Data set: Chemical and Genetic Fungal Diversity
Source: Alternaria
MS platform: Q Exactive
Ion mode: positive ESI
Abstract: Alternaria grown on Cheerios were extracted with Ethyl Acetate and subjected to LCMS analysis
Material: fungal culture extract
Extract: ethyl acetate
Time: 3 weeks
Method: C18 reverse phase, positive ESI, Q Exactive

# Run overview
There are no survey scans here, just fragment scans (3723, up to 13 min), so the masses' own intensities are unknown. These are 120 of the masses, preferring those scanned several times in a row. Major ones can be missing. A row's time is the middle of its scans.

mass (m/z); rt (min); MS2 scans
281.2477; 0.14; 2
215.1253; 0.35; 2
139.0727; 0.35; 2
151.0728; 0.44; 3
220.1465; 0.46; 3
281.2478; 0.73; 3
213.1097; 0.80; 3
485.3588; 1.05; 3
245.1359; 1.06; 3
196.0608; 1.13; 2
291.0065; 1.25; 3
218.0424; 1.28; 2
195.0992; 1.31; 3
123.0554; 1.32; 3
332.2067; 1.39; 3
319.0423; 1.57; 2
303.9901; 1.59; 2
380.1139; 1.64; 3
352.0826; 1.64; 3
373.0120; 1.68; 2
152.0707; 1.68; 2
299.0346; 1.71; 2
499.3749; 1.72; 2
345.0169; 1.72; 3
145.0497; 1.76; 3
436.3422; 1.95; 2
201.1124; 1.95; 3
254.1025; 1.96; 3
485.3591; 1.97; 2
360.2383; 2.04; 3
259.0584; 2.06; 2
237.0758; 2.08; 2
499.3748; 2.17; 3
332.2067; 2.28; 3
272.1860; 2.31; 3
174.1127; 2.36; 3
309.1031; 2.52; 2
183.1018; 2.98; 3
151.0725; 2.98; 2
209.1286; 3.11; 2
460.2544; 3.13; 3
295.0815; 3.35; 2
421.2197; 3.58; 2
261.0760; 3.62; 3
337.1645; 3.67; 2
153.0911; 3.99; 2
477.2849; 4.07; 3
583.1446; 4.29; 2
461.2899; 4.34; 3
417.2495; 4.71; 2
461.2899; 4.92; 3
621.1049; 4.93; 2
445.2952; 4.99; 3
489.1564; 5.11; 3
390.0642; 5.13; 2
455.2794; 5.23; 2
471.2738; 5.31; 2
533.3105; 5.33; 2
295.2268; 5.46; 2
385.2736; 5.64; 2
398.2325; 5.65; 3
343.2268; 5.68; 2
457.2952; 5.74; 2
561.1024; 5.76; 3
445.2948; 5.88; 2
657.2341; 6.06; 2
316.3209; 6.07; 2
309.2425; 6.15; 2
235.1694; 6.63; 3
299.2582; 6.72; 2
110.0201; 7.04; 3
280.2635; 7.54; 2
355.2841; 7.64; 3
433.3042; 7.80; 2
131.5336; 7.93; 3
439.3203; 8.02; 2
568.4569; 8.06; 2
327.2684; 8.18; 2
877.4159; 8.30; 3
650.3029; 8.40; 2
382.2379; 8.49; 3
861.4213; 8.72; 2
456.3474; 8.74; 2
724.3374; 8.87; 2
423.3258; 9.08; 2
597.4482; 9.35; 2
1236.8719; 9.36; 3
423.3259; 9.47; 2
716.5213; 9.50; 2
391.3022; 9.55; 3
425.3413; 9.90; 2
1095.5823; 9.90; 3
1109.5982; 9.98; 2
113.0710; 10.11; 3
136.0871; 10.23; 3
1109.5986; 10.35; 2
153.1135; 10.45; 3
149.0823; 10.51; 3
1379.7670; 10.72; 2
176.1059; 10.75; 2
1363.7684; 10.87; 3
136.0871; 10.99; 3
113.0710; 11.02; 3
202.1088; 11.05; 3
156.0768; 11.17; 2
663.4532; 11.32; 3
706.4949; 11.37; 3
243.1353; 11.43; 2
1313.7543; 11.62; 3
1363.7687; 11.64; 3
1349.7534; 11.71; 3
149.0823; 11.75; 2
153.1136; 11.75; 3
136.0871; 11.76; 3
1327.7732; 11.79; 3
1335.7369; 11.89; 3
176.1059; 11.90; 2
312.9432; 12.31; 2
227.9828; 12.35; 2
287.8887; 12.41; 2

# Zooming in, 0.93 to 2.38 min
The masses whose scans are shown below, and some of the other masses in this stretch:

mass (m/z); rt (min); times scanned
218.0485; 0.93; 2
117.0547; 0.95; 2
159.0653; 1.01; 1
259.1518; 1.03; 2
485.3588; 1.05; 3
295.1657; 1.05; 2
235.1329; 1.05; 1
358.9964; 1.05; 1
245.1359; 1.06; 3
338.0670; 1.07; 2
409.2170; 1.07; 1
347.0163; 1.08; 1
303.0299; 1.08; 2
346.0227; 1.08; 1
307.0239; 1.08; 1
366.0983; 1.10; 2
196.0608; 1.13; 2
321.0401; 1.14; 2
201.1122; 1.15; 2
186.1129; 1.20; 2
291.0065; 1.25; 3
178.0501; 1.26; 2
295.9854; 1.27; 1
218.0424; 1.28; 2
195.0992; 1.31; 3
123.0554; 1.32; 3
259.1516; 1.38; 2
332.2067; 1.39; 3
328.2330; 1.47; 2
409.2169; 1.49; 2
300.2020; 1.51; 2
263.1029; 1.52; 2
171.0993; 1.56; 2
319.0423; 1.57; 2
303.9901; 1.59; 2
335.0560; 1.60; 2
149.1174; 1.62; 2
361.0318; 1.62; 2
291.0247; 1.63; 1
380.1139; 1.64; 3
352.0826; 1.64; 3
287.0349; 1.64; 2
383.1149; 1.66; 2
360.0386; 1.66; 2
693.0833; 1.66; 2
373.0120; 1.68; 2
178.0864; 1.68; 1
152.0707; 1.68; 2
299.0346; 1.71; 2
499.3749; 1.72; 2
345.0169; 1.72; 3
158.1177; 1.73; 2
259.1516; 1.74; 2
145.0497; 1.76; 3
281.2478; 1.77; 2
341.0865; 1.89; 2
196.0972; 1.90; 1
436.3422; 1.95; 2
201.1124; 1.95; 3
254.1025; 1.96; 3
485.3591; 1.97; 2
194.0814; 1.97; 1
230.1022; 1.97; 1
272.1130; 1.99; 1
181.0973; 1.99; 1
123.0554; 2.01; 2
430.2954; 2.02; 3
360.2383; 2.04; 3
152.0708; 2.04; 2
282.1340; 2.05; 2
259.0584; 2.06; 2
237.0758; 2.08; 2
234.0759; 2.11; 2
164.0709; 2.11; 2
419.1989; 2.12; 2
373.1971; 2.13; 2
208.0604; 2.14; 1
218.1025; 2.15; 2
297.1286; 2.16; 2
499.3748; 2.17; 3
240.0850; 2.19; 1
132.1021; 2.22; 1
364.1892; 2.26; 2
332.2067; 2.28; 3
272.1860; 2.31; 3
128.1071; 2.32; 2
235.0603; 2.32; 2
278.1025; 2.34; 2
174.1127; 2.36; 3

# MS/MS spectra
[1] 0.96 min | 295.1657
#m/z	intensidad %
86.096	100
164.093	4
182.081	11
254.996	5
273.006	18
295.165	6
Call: [M+H]+ of C15H22N2O4; a weak lead is H-Leu-Tyr-OH, CC(C)CC(N)C(=O)NC(Cc1ccc(O)cc1)C(=O)O or something close to it.
Peak assignments: 295.165 C15H23N2O4+ precursor | 182.081 C9H12NO3+ loss of C6H11NO | 86.096 C5H12N+

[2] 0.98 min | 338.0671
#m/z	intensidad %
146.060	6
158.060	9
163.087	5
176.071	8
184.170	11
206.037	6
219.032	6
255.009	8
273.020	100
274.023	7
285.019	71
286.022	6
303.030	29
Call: Likely formula C12H14Cl2N2O4 ([M+NH4]+, ion C12H18Cl2N3O4+).
Peak assignments: 303.030 C12H13Cl2N2O3+ loss of H2O + NH3 | 285.019 C12H11Cl2N2O2+ loss of 2 H2O + NH3 | 273.020 C11H11Cl2N2O2+ | 255.009 C11H9Cl2N2O+ | 219.032 C11H8ClN2O+ | 206.037 C11H9ClNO+ | 176.071 C10H10NO2+ | 163.087 C9H11N2O+ loss of C3H7Cl2NO3 | 158.060 C10H8NO+ | 146.060 C9H8NO+
Candidates for C12H14Cl2N2O4 [M+NH4]+, with the chance of each: NC(=O)c1ccc(C(O)C(CO)NC(=O)C(Cl)Cl)cc1 (18%) | O=CNc1ccc(C(O)C(CO)NC(=O)C(Cl)Cl)cc1 (in silico) (12%) | something else (70%)

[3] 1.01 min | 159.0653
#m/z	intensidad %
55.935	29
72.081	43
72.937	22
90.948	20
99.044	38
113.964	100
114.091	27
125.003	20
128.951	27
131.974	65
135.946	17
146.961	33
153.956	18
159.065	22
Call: Likely formula C7H10O4 ([M+H]+, ion C7H11O4+). Much of the strong signal is not assigned to this ion.

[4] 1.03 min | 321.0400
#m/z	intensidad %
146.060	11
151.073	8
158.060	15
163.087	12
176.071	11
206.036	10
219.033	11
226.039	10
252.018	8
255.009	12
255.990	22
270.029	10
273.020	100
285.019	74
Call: [M+H]+ of C12H14Cl2N2O4; a weak lead is NC(=O)c1ccc(C(O)C(CO)NC(=O)C(Cl)Cl)cc1 or something close to it.
Peak assignments: 285.019 C12H11Cl2N2O2+ loss of 2 H2O | 273.020 C11H11Cl2N2O2+ loss of CH4O2 | 255.009 C11H9Cl2N2O+ | 252.018 C9H12Cl2NO3+ loss of C3H3NO | 219.033 C11H8ClN2O+ | 206.036 C11H9ClNO+ | 176.071 C10H10NO2+ loss of C2H5Cl2NO2 | 163.087 C9H11N2O+ loss of C3H4Cl2O3 | 158.060 C10H8NO+ | 146.060 C9H8NO+ loss of C3H7Cl2NO3
Candidates for C12H14Cl2N2O4 [M+H]+, with the chance of each: NC(=O)c1ccc(C(O)C(CO)NC(=O)C(Cl)Cl)cc1 (36%) | O=CNc1ccc(C(O)C(CO)NC(=O)C(Cl)Cl)cc1 (in silico) (3%) | something else (61%)

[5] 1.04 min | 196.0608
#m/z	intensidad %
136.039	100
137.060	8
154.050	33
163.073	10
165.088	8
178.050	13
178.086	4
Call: Likely formula C9H9NO4 ([M+H]+, ion C9H10NO4+).
Peak assignments: 178.050 C9H8NO3+ loss of H2O | 154.050 C7H8NO3+ loss of C2H2O | 137.060 C8H9O2+ loss of CHNO2 | 136.039 C7H6NO2+ loss of C2H4O2
Candidates for C9H9NO4 [M+H]+, with the chance of each: 4-acetamidosalicylic acid, CC(=O)Nc1ccc(C(=O)O)c(O)c1 (9%) | N-Acetyl Mesalazine, CC(=O)Nc1ccc(O)c(C(=O)O)c1 (7%) | 3-Acetamido-4-hydroxybenzoic acid, CC(=O)Nc1cc(C(=O)O)ccc1O (3%) | something else (81%)

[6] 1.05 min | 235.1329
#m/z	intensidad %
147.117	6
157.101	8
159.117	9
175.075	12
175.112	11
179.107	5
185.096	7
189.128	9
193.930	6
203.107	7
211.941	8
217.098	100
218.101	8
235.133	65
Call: Composition C14H19O3+; not identified further.

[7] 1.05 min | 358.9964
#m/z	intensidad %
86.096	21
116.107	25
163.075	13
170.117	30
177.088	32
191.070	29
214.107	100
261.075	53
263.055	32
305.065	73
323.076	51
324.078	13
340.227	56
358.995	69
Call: Comes out with scan 4, and the two masses fit one molecule, C12H14Cl2N2O4, as [M+H]+ there and [M+K]+ here. That would make the ion C12H14Cl2KN2O4+.

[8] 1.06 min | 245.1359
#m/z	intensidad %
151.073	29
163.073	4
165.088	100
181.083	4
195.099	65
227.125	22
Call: Likely formula C8H16N6O3 ([M+H]+, ion C8H17N6O3+).
Peak assignments: 227.125 C8H15N6O2+ loss of H2O | 195.099 C7H11N6O+ | 181.083 C6H9N6O+ | 165.088 C6H9N6+ | 163.073 C6H7N6+

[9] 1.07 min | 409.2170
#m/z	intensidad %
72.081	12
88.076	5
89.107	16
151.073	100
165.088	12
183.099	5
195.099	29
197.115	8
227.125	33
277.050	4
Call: Low-mass fragments fit 89.107 C4H13N2+, 72.081 C4H10N+. No formula scored well. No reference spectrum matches.

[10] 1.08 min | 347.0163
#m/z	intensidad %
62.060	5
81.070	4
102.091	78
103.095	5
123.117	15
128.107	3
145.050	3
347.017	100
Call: Low-mass fragments fit 123.117 C9H15+, 102.091 C5H12NO+, 62.060 C2H8NO+. No formula scored well. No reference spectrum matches.

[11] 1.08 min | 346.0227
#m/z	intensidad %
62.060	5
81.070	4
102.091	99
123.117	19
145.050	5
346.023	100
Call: Low-mass fragments fit 123.117 C9H15+, 102.091 C5H12NO+, 62.060 C2H8NO+. No formula scored well. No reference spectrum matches.

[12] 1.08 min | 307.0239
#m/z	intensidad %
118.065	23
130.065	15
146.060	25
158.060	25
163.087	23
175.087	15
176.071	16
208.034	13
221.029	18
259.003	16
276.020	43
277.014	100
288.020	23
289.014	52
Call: Likely metal adduct ion.

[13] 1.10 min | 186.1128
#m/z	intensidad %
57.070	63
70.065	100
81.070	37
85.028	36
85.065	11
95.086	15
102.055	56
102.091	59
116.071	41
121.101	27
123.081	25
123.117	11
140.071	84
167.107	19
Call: Likely formula C9H15NO3 ([M+H]+, ion C9H16NO3+).
Peak assignments: 140.071 C7H10NO2+ loss of C2H6O | 123.081 C8H11O+ loss of CH5NO2 | 116.071 C5H10NO2+ loss of C4H6O | 102.091 C5H12NO+ loss of C4H4O2 | 102.055 C4H8NO2+ loss of C5H8O | 95.086 C7H11+ loss of C2H5NO3 | 85.065 C5H9O+ loss of C4H7NO2 | 85.028 C4H5O2+ loss of C5H11NO | 81.070 C6H9+ loss of C3H7NO3 | 70.065 C4H8N+ loss of C5H8O3 | 57.070 C4H9+ loss of C5H7NO3

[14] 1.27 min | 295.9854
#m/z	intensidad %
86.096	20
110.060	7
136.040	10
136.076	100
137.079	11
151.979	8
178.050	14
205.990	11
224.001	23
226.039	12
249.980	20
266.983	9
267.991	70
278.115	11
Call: Mass differences fit CO to 267.991, CH2O2 to 249.980. Low-mass fragments fit 86.096 C5H12N+. Possible markers: 86.096 (leucine or isoleucine immonium). No formula scored well. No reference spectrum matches.

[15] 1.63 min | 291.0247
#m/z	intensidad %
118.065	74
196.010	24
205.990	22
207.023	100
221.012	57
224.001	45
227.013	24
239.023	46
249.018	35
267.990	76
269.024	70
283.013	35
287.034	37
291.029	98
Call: No formula scored well. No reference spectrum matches.

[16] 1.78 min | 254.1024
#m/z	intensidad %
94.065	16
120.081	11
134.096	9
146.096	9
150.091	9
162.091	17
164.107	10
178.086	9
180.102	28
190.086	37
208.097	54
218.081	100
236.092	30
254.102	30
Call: Composition C12H16NO5+; not identified further.
Peak assignments: 254.102 C12H16NO5+ precursor | 236.092 C12H14NO4+ loss of H2O | 218.081 C12H12NO3+ loss of 2 H2O | 208.097 C11H14NO3+ loss of CH2O2 | 190.086 C11H12NO2+ loss of CH2O2 + H2O | 180.102 C10H14NO2+ loss of C2H2O3 | 178.086 C10H12NO2+ loss of C2H4O3 | 164.107 C10H14NO+ loss of C2H2O4 | 162.091 C10H12NO+ loss of C2H4O4 | 150.091 C9H12NO+ loss of C3H4O4 | 146.096 C10H12N+ loss of C2H4O5 | 134.096 C9H12N+ loss of C3H4O5 | 120.081 C8H10N+ loss of C4H6O5 | 94.065 C6H8N+ loss of C6H8O5

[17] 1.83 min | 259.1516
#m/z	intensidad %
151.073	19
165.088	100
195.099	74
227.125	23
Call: Likely formula C9H18N6O3 ([M+H]+, ion C9H19N6O3+).
Peak assignments: 227.125 C8H15N6O2+ loss of CH4O | 195.099 C7H11N6O+ | 165.088 C6H9N6+
Candidates for C9H18N6O3 [M+H]+, with the chance of each: COCNc1nc(NCOC)nc(NCOC)n1 (45%) | COCNc1nc(N)nc(N(COC)COC)n1 (24%) | something else (31%)

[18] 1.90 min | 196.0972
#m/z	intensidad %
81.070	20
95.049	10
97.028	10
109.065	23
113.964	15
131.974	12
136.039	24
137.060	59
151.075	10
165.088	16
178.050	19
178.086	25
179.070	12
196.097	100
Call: Composition C10H14NO3+; not identified further.
Peak assignments: 196.097 C10H14NO3+ precursor | 179.070 C10H11O3+ loss of NH3 | 178.086 C10H12NO2+ loss of H2O | 151.075 C9H11O2+ loss of CH3NO | 137.060 C8H9O2+ loss of C2H5NO | 136.039 C7H6NO2+ loss of C3H8O | 109.065 C7H9O+ loss of C3H5NO2 | 97.028 C5H5O2+ loss of C5H9NO | 95.049 C6H7O+ loss of C4H7NO2 | 81.070 C6H9+ loss of C4H5NO3

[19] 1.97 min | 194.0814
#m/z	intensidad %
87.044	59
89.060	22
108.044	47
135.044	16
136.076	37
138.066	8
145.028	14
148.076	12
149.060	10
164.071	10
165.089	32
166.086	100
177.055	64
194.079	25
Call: Composition C10H12NO3+; not identified further.
Peak assignments: 194.079 C10H12NO3+ precursor | 177.055 C10H9O3+ loss of NH3 | 166.086 C9H12NO2+ loss of CO | 164.071 C9H10NO2+ loss of CH2O | 149.060 C9H9O2+ loss of CH3NO | 148.076 C9H10NO+ loss of CH2O2 | 145.028 C9H5O2+ | 136.076 C8H10NO+ loss of C2H2O2 | 135.044 C8H7O2+ loss of C2H5NO | 108.044 C6H6NO+ loss of C4H6O2 | 89.060 C4H9O2+ loss of C6H3NO | 87.044 C4H7O2+ loss of C6H5NO

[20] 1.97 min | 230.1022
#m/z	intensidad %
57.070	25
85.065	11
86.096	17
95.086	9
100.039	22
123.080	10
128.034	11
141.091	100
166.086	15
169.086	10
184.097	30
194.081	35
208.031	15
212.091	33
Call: Likely formula C10H15NO5 ([M+H]+, ion C10H16NO5+).
Peak assignments: 212.091 C10H14NO4+ loss of H2O | 194.081 C10H12NO3+ loss of 2 H2O | 184.097 C9H14NO3+ loss of CH2O2 | 169.086 C9H13O3+ loss of CH3NO2 | 166.086 C9H12NO2+ loss of CH2O2 + H2O | 141.091 C8H13O2+ loss of C2H3NO3 | 128.034 C5H6NO3+ loss of C5H10O2 | 123.080 C8H11O+ loss of C2H5NO4 | 100.039 C4H6NO2+ loss of C6H10O3 | 95.086 C7H11+ loss of C3H5NO5 | 86.096 C5H12N+ loss of C5H4O5 | 85.065 C5H9O+ loss of C5H7NO4 | 57.070 C4H9+ loss of C6H7NO5

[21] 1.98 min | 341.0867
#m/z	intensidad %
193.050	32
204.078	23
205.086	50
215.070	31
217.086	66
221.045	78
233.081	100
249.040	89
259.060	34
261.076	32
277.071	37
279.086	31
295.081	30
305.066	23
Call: Likely formula C15H16O9 ([M+H]+, ion C15H17O9+).
Peak assignments: 305.066 C15H13O7+ loss of 2 H2O | 295.081 C14H15O7+ loss of CH2O2 | 279.086 C14H15O6+ loss of CH2O3 | 277.071 C14H13O6+ loss of CH2O2 + H2O | 261.076 C14H13O5+ loss of CH4O4 | 259.060 C14H11O5+ | 249.040 C12H9O6+ loss of C3H8O3 | 233.081 C13H13O4+ loss of C2H4O5 | 221.045 C11H9O5+ loss of C4H8O4 | 217.086 C13H13O3+ loss of C2H4O6 | 215.070 C13H11O3+ loss of C2H6O6 | 205.086 C12H13O3+ loss of C3H4O6 | 204.078 C12H12O3+• | 193.050 C10H9O4+ loss of C5H8O5

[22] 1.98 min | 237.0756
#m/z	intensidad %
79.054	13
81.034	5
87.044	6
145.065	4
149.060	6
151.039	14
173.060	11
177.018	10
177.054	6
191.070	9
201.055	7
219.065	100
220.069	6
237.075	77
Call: Composition C12H13O5+; not identified further.
Peak assignments: 237.075 C12H13O5+ precursor | 219.065 C12H11O4+ loss of H2O | 201.055 C12H9O3+ loss of 2 H2O | 191.070 C11H11O3+ loss of CH2O2 | 177.054 C10H9O3+ loss of C2H4O2 | 177.018 C9H5O4+ loss of C3H8O | 173.060 C11H9O2+ loss of CH2O2 + H2O | 151.039 C8H7O3+ loss of C4H6O2 | 149.060 C9H9O2+ loss of C3H4O3 | 145.065 C10H9O+ loss of C2H4O4 | 87.044 C4H7O2+ loss of C8H6O3 | 81.034 C5H5O+ loss of C7H8O4 | 79.054 C6H7+ loss of C6H6O5

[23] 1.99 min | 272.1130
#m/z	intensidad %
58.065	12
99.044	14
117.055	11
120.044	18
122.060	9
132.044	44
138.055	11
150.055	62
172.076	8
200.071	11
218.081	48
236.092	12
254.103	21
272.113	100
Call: [M+H]+ of C12H17NO6; best candidate, uncertain: O=C(O)c1ccccc1NCC(O)C(O)C(O)CO.
Peak assignments: 272.113 C12H18NO6+ precursor | 254.103 C12H16NO5+ loss of H2O | 236.092 C12H14NO4+ loss of 2 H2O | 218.081 C12H12NO3+ loss of 3 H2O | 200.071 C12H10NO2+ | 172.076 C11H10NO+ | 150.055 C8H8NO2+ loss of C4H10O4 | 138.055 C7H8NO2+ loss of C5H10O4 | 132.044 C8H6NO+ | 122.060 C7H8NO+ loss of C5H10O5 | 120.044 C7H6NO+ loss of C5H12O5 | 117.055 C5H9O3+ loss of C7H9NO3 | 99.044 C5H7O2+ loss of C7H11NO4 | 58.065 C3H8N+
Candidates for C12H17NO6 [M+H]+, with the chance of each: O=C(O)c1ccccc1NCC(O)C(O)C(O)CO (70%) | something else (30%)

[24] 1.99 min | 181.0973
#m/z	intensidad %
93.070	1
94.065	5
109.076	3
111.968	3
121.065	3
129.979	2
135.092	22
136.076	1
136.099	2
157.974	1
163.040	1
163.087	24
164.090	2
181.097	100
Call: Composition C9H13N2O2+; not identified further.
Peak assignments: 181.097 C9H13N2O2+ precursor | 163.087 C9H11N2O+ loss of H2O | 136.076 C8H10NO+ loss of CH3NO | 135.092 C8H11N2+ loss of CH2O2 | 121.065 C8H9O+ loss of CH4N2O | 109.076 C6H9N2+ loss of C3H4O2 | 94.065 C6H8N+ loss of C3H5NO2 | 93.070 C7H9+ loss of C2H4N2O2

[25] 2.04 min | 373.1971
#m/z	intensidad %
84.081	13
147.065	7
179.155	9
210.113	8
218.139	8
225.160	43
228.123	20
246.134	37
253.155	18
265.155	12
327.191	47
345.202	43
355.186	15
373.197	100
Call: Composition C17H29N2O7+; not identified further.
Peak assignments: 373.197 C17H29N2O7+ precursor | 355.186 C17H27N2O6+ loss of H2O | 345.202 C16H29N2O6+ loss of CO | 327.191 C16H27N2O5+ loss of CH2O2 | 265.155 C14H21N2O3+ loss of C3H8O4 | 253.155 C13H21N2O3+ loss of C4H8O4 | 246.134 C11H20NO5+ loss of C6H9NO2 | 228.123 C11H18NO4+ loss of C6H11NO3 | 225.160 C12H21N2O2+ loss of C5H8O5 | 218.139 C10H20NO4+ loss of C7H9NO3 | 210.113 C11H16NO3+ loss of C6H13NO4 | 179.155 C11H19N2+ loss of C6H10O7 | 147.065 C6H11O4+ | 84.081 C5H10N+

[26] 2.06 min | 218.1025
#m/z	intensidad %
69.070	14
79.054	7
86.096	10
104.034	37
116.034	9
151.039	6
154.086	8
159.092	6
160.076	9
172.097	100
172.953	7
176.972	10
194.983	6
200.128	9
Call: Likely formula C9H15NO5 ([M+H]+, ion C9H16NO5+). Class: Carboxylic acids and derivatives.
Peak assignments: 172.097 C8H14NO3+ loss of CH2O2 | 154.086 C8H12NO2+ loss of CH2O2 + H2O | 151.039 C8H7O3+ | 116.034 C4H6NO3+ loss of C5H10O2 | 104.034 C3H6NO3+ loss of C6H10O2 | 86.096 C5H12N+ loss of C4H4O5 | 79.054 C6H7+ loss of C3H9NO5 | 69.070 C5H9+ loss of C4H7NO5

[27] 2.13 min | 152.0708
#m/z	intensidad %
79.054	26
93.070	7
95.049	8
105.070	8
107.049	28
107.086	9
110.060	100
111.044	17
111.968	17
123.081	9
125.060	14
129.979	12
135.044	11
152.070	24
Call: Composition C8H10NO2+; not identified further.
Peak assignments: 152.070 C8H10NO2+ precursor | 135.044 C8H7O2+ loss of NH3 | 125.060 C7H9O2+ loss of HCN | 111.044 C6H7O2+ loss of C2H3N | 110.060 C6H8NO+ loss of C2H2O | 107.049 C7H7O+ loss of CH3NO | 95.049 C6H7O+ loss of C2H3NO | 93.070 C7H9+ loss of CHNO2 | 79.054 C6H7+ loss of C2H3NO2

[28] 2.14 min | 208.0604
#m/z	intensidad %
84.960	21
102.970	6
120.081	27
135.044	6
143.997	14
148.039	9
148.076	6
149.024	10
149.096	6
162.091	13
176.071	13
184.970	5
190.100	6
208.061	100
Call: Tentative composition C10H10NO4+.

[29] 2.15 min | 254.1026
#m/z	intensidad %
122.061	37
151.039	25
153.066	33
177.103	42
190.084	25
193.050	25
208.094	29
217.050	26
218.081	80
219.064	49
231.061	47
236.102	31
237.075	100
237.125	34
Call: Comes out with scan 23, and the two masses fit one molecule, C12H17NO6, as [M+H]+ there and [M+H-H2O]+ here. So this ion is probably C12H16NO5+.
Peak assignments: 237.075 C12H13O5+ loss of NH3 | 218.081 C12H12NO3+ loss of 2 H2O | 193.050 C10H9O4+ loss of C2H7NO | 151.039 C8H7O3+ loss of C4H9NO2 | 122.061 C7H8NO+ loss of C5H8O4

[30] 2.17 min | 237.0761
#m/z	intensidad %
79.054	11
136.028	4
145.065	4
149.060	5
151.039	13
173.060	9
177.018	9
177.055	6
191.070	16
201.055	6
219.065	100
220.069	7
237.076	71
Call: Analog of Citrinin (CC1=c2c(C)c(O)c(C(=O)O)c(O)c2=COC1C); mass difference -14.0157, -CH2. 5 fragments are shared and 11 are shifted. That gives C12H12O5 ([M+H]+). Treat the relationship as a lead only.
Peak assignments: 237.076 C12H13O5+ precursor | 219.065 C12H11O4+ loss of H2O | 201.055 C12H9O3+ loss of 2 H2O | 191.070 C11H11O3+ loss of CH2O2 | 177.055 C10H9O3+ loss of C2H4O2 | 177.018 C9H5O4+ loss of C3H8O | 173.060 C11H9O2+ loss of CH2O2 + H2O | 149.060 C9H9O2+ loss of C3H4O3 | 145.065 C10H9O+ loss of C2H4O4

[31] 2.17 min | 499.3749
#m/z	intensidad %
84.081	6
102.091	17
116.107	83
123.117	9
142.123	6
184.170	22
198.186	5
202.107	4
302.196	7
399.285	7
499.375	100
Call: Likely formula C27H50N2O6 ([M+H]+, ion C27H51N2O6+).
Peak assignments: 499.375 C27H51N2O6+ precursor | 399.285 C21H39N2O5+ loss of C6H12O | 302.196 C15H28NO5+ loss of C12H23NO | 202.107 C9H16NO4+ | 198.186 C12H24NO+ | 184.170 C11H22NO+ | 142.123 C8H16NO+ | 123.117 C9H15+ | 116.107 C6H14NO+ | 102.091 C5H12NO+ | 84.081 C5H10N+

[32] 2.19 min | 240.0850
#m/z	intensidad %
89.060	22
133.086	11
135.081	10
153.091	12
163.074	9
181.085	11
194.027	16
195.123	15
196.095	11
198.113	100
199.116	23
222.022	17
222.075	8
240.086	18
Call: Elutes with scan 26, and the two masses fit one molecule, C9H15NO5, as [M+H]+ there and [M+Na]+ here. Going by this scan only: Mass differences fit CO2 to 196.095. Low-mass fragments fit 153.091 C9H13O2+, 133.086 C6H13O3+, 89.060 C4H9O2+. Possible markers: 89.060 (polyethylene glycol unit). No formula scored well. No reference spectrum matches.

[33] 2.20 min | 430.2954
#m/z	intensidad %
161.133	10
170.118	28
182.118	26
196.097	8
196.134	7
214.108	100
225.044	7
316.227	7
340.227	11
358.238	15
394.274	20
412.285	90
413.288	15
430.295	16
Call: [M+H]+ of C26H39NO4; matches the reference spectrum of CCC(C)c1c(O)c(C(=O)C2C3C(C)CC(C)CC3C=CC2C2(C)OC2C)c(O)n1C.
Peak assignments: 430.295 C26H40NO4+ precursor | 412.285 C26H38NO3+ loss of H2O | 394.274 C26H36NO2+ loss of 2 H2O | 358.238 C22H32NO3+ loss of C4H8O | 340.227 C22H30NO2+ loss of C4H10O2 | 316.227 C20H30NO2+ loss of C6H10O2 | 214.108 C10H16NO4+ | 196.134 C11H18NO2+ | 196.097 C10H14NO3+ | 182.118 C10H16NO2+ | 170.118 C9H16NO2+ | 161.133 C12H17+

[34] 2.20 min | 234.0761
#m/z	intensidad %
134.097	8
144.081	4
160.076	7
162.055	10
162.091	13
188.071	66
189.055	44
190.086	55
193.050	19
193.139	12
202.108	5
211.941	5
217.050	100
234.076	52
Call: Composition C12H12NO4+; not identified further.
Peak assignments: 234.076 C12H12NO4+ precursor | 217.050 C12H9O4+ loss of NH3 | 193.050 C10H9O4+ loss of C2H3N | 190.086 C11H12NO2+ loss of CO2 | 189.055 C11H9O3+ loss of CH3NO | 188.071 C11H10NO2+ loss of CH2O2 | 162.091 C10H12NO+ loss of C2O3 | 162.055 C9H8NO2+ loss of C3H4O2 | 160.076 C10H10NO+ loss of C2H2O3 | 144.081 C10H10N+ loss of C2H2O4 | 134.097 C9H12N+ loss of C3O4

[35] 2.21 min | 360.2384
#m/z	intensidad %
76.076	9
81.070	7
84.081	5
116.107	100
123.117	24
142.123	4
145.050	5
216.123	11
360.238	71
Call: Composition C18H34NO6+; not identified further.
Peak assignments: 360.238 C18H34NO6+ precursor | 216.123 C10H18NO4+ loss of C8H16O2 | 145.050 C6H9O4+ | 142.123 C8H16NO+ | 123.117 C9H15+ | 116.107 C6H14NO+ | 84.081 C5H10N+ | 81.070 C6H9+ | 76.076 C3H10NO+

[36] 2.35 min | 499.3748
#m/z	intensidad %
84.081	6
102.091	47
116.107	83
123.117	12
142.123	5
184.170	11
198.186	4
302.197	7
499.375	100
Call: Likely formula C27H50N2O6 ([M+H]+, ion C27H51N2O6+).
Peak assignments: 499.375 C27H51N2O6+ precursor | 302.197 C15H28NO5+ loss of C12H23NO | 198.186 C12H24NO+ | 184.170 C11H22NO+ | 142.123 C8H16NO+ | 123.117 C9H15+ | 116.107 C6H14NO+ | 102.091 C5H12NO+ | 84.081 C5H10N+

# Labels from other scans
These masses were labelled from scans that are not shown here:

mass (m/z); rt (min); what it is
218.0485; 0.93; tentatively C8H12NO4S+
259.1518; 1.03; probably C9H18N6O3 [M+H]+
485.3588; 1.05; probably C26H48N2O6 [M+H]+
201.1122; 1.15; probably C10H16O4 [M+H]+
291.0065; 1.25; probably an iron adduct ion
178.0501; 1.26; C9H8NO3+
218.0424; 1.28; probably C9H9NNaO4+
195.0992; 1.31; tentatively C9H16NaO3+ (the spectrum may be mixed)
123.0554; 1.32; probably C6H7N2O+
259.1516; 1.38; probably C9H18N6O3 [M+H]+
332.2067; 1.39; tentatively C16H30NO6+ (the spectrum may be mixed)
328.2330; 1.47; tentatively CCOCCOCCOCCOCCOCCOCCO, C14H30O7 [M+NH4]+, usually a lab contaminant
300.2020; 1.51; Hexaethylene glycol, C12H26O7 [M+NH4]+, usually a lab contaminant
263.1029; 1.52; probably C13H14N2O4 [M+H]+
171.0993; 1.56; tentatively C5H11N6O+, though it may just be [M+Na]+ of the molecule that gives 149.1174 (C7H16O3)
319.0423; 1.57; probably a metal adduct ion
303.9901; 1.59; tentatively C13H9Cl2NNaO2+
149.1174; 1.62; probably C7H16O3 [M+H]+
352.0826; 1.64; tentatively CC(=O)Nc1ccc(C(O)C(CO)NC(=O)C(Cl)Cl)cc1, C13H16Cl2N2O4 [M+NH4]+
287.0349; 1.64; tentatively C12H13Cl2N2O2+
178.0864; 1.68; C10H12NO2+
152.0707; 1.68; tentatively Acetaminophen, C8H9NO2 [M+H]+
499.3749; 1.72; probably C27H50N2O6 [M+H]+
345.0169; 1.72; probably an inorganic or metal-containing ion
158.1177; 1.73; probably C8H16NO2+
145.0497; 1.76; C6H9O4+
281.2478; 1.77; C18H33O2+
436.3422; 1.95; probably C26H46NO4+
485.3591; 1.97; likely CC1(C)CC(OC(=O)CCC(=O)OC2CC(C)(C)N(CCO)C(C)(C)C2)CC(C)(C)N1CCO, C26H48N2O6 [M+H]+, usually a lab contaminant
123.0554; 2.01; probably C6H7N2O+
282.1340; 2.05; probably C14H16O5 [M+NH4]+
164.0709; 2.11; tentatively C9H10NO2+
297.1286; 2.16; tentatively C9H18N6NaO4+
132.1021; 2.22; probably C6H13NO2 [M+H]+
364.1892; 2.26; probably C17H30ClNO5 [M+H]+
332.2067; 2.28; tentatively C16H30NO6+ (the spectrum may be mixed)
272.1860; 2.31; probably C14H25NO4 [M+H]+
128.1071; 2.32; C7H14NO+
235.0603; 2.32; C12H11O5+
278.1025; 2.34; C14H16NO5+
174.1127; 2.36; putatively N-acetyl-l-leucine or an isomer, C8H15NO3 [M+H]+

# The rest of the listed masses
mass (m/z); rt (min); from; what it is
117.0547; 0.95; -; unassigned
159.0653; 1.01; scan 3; probably C7H10O4 [M+H]+ (the spectrum may be mixed)
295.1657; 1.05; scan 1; tentatively H-Leu-Tyr-OH or an isomer, C15H22N2O4 [M+H]+
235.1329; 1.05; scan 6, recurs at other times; probably C14H19O3+ (perhaps background, or a peak's tail)
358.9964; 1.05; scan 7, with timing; probably [M+K]+ of the molecule that gives 321.0401 (tentatively NC(=O)c1ccc(C(O)C(CO)NC(=O)C(Cl)Cl)cc1 or an isomer)
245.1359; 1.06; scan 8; probably C8H16N6O3 [M+H]+
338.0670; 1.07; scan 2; probably C12H14Cl2N2O4 [M+NH4]+
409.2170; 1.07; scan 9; unassigned
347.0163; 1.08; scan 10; unassigned
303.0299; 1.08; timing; probably [M+H-H2O]+ of the molecule that gives 338.0670 (C12H14Cl2N2O4)
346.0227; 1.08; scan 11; unassigned
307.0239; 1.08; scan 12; probably a metal adduct ion
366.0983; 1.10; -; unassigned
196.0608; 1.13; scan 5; probably C9H9NO4 [M+H]+
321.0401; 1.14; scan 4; tentatively NC(=O)c1ccc(C(O)C(CO)NC(=O)C(Cl)Cl)cc1 or an isomer, C12H14Cl2N2O4 [M+H]+
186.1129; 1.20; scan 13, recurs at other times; probably C9H15NO3 [M+H]+ (perhaps background, or a peak's tail)
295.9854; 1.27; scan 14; unassigned
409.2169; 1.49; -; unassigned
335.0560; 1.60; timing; probably [M+H]+ of the molecule that gives 352.0826 (tentatively CC(=O)Nc1ccc(C(O)C(CO)NC(=O)C(Cl)Cl)cc1)
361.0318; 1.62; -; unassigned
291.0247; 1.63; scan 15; unassigned
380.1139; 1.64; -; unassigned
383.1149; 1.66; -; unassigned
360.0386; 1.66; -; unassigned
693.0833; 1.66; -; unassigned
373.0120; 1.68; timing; probably [M+K]+ of the molecule that gives 352.0826 (tentatively CC(=O)Nc1ccc(C(O)C(CO)NC(=O)C(Cl)Cl)cc1)
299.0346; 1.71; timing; probably [M+H-2H2O]+ of the molecule that gives 352.0826 (tentatively CC(=O)Nc1ccc(C(O)C(CO)NC(=O)C(Cl)Cl)cc1)
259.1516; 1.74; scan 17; probably C9H18N6O3 [M+H]+
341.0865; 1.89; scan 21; probably C15H16O9 [M+H]+
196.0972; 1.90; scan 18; C10H14NO3+
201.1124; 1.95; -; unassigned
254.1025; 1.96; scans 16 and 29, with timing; probably [M+H-H2O]+ of the molecule that gives 272.1130 (tentatively O=C(O)c1ccccc1NCC(O)C(O)C(O)CO)
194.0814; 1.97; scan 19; C10H12NO3+
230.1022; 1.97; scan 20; probably C10H15NO5 [M+H]+
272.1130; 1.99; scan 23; tentatively O=C(O)c1ccccc1NCC(O)C(O)C(O)CO, C12H17NO6 [M+H]+
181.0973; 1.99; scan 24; C9H13N2O2+
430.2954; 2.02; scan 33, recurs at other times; putatively CCC(C)c1c(O)c(C(=O)C2C3C(C)CC(C)CC3C=CC2C2(C)OC2C)c(O)n1C, C26H39NO4 [M+H]+ (perhaps background, or a peak's tail)
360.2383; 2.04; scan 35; C18H34NO6+
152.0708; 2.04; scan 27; C8H10NO2+
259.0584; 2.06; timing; probably [M+Na]+ of the molecule that gives 237.0758 (C12H12O5)
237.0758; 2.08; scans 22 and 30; probably C12H12O5 [M+H]+
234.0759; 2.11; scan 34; C12H12NO4+
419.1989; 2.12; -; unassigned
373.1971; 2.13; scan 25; C17H29N2O7+
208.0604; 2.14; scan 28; tentatively C10H10NO4+
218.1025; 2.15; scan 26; probably C9H15NO5 [M+H]+
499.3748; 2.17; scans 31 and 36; probably C27H50N2O6 [M+H]+
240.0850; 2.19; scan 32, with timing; probably [M+Na]+ of the molecule that gives 218.1025 (C9H15NO5)

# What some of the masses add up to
- At 1.07 min, 2 masses probably come from one molecule, C12H14Cl2N2O4: 338.0670 [M+NH4]+ and 303.0299 [M+H-H2O]+.
- At 1.14 min, 2 masses probably come from one molecule, tentatively NC(=O)c1ccc(C(O)C(CO)NC(=O)C(Cl)Cl)cc1 or an isomer (C12H14Cl2N2O4): 321.0401 [M+H]+ and 358.9964 [M+K]+.
- At 1.64 min, 4 masses probably come from one molecule, tentatively CC(=O)Nc1ccc(C(O)C(CO)NC(=O)C(Cl)Cl)cc1 (C13H16Cl2N2O4): 352.0826 [M+NH4]+, 335.0560 [M+H]+, 373.0120 [M+K]+ and 299.0346 [M+H-2H2O]+.
- At 1.99 min, 2 masses probably come from one molecule, tentatively O=C(O)c1ccccc1NCC(O)C(O)C(O)CO (C12H17NO6): 272.1130 [M+H]+ and 254.1025 [M+H-H2O]+.
- At 2.08 min, 2 masses probably come from one molecule, C12H12O5: 237.0758 [M+H]+ and 259.0584 [M+Na]+.
- At 2.15 min, 2 masses probably come from one molecule, C9H15NO5: 218.1025 [M+H]+ and 240.0850 [M+Na]+.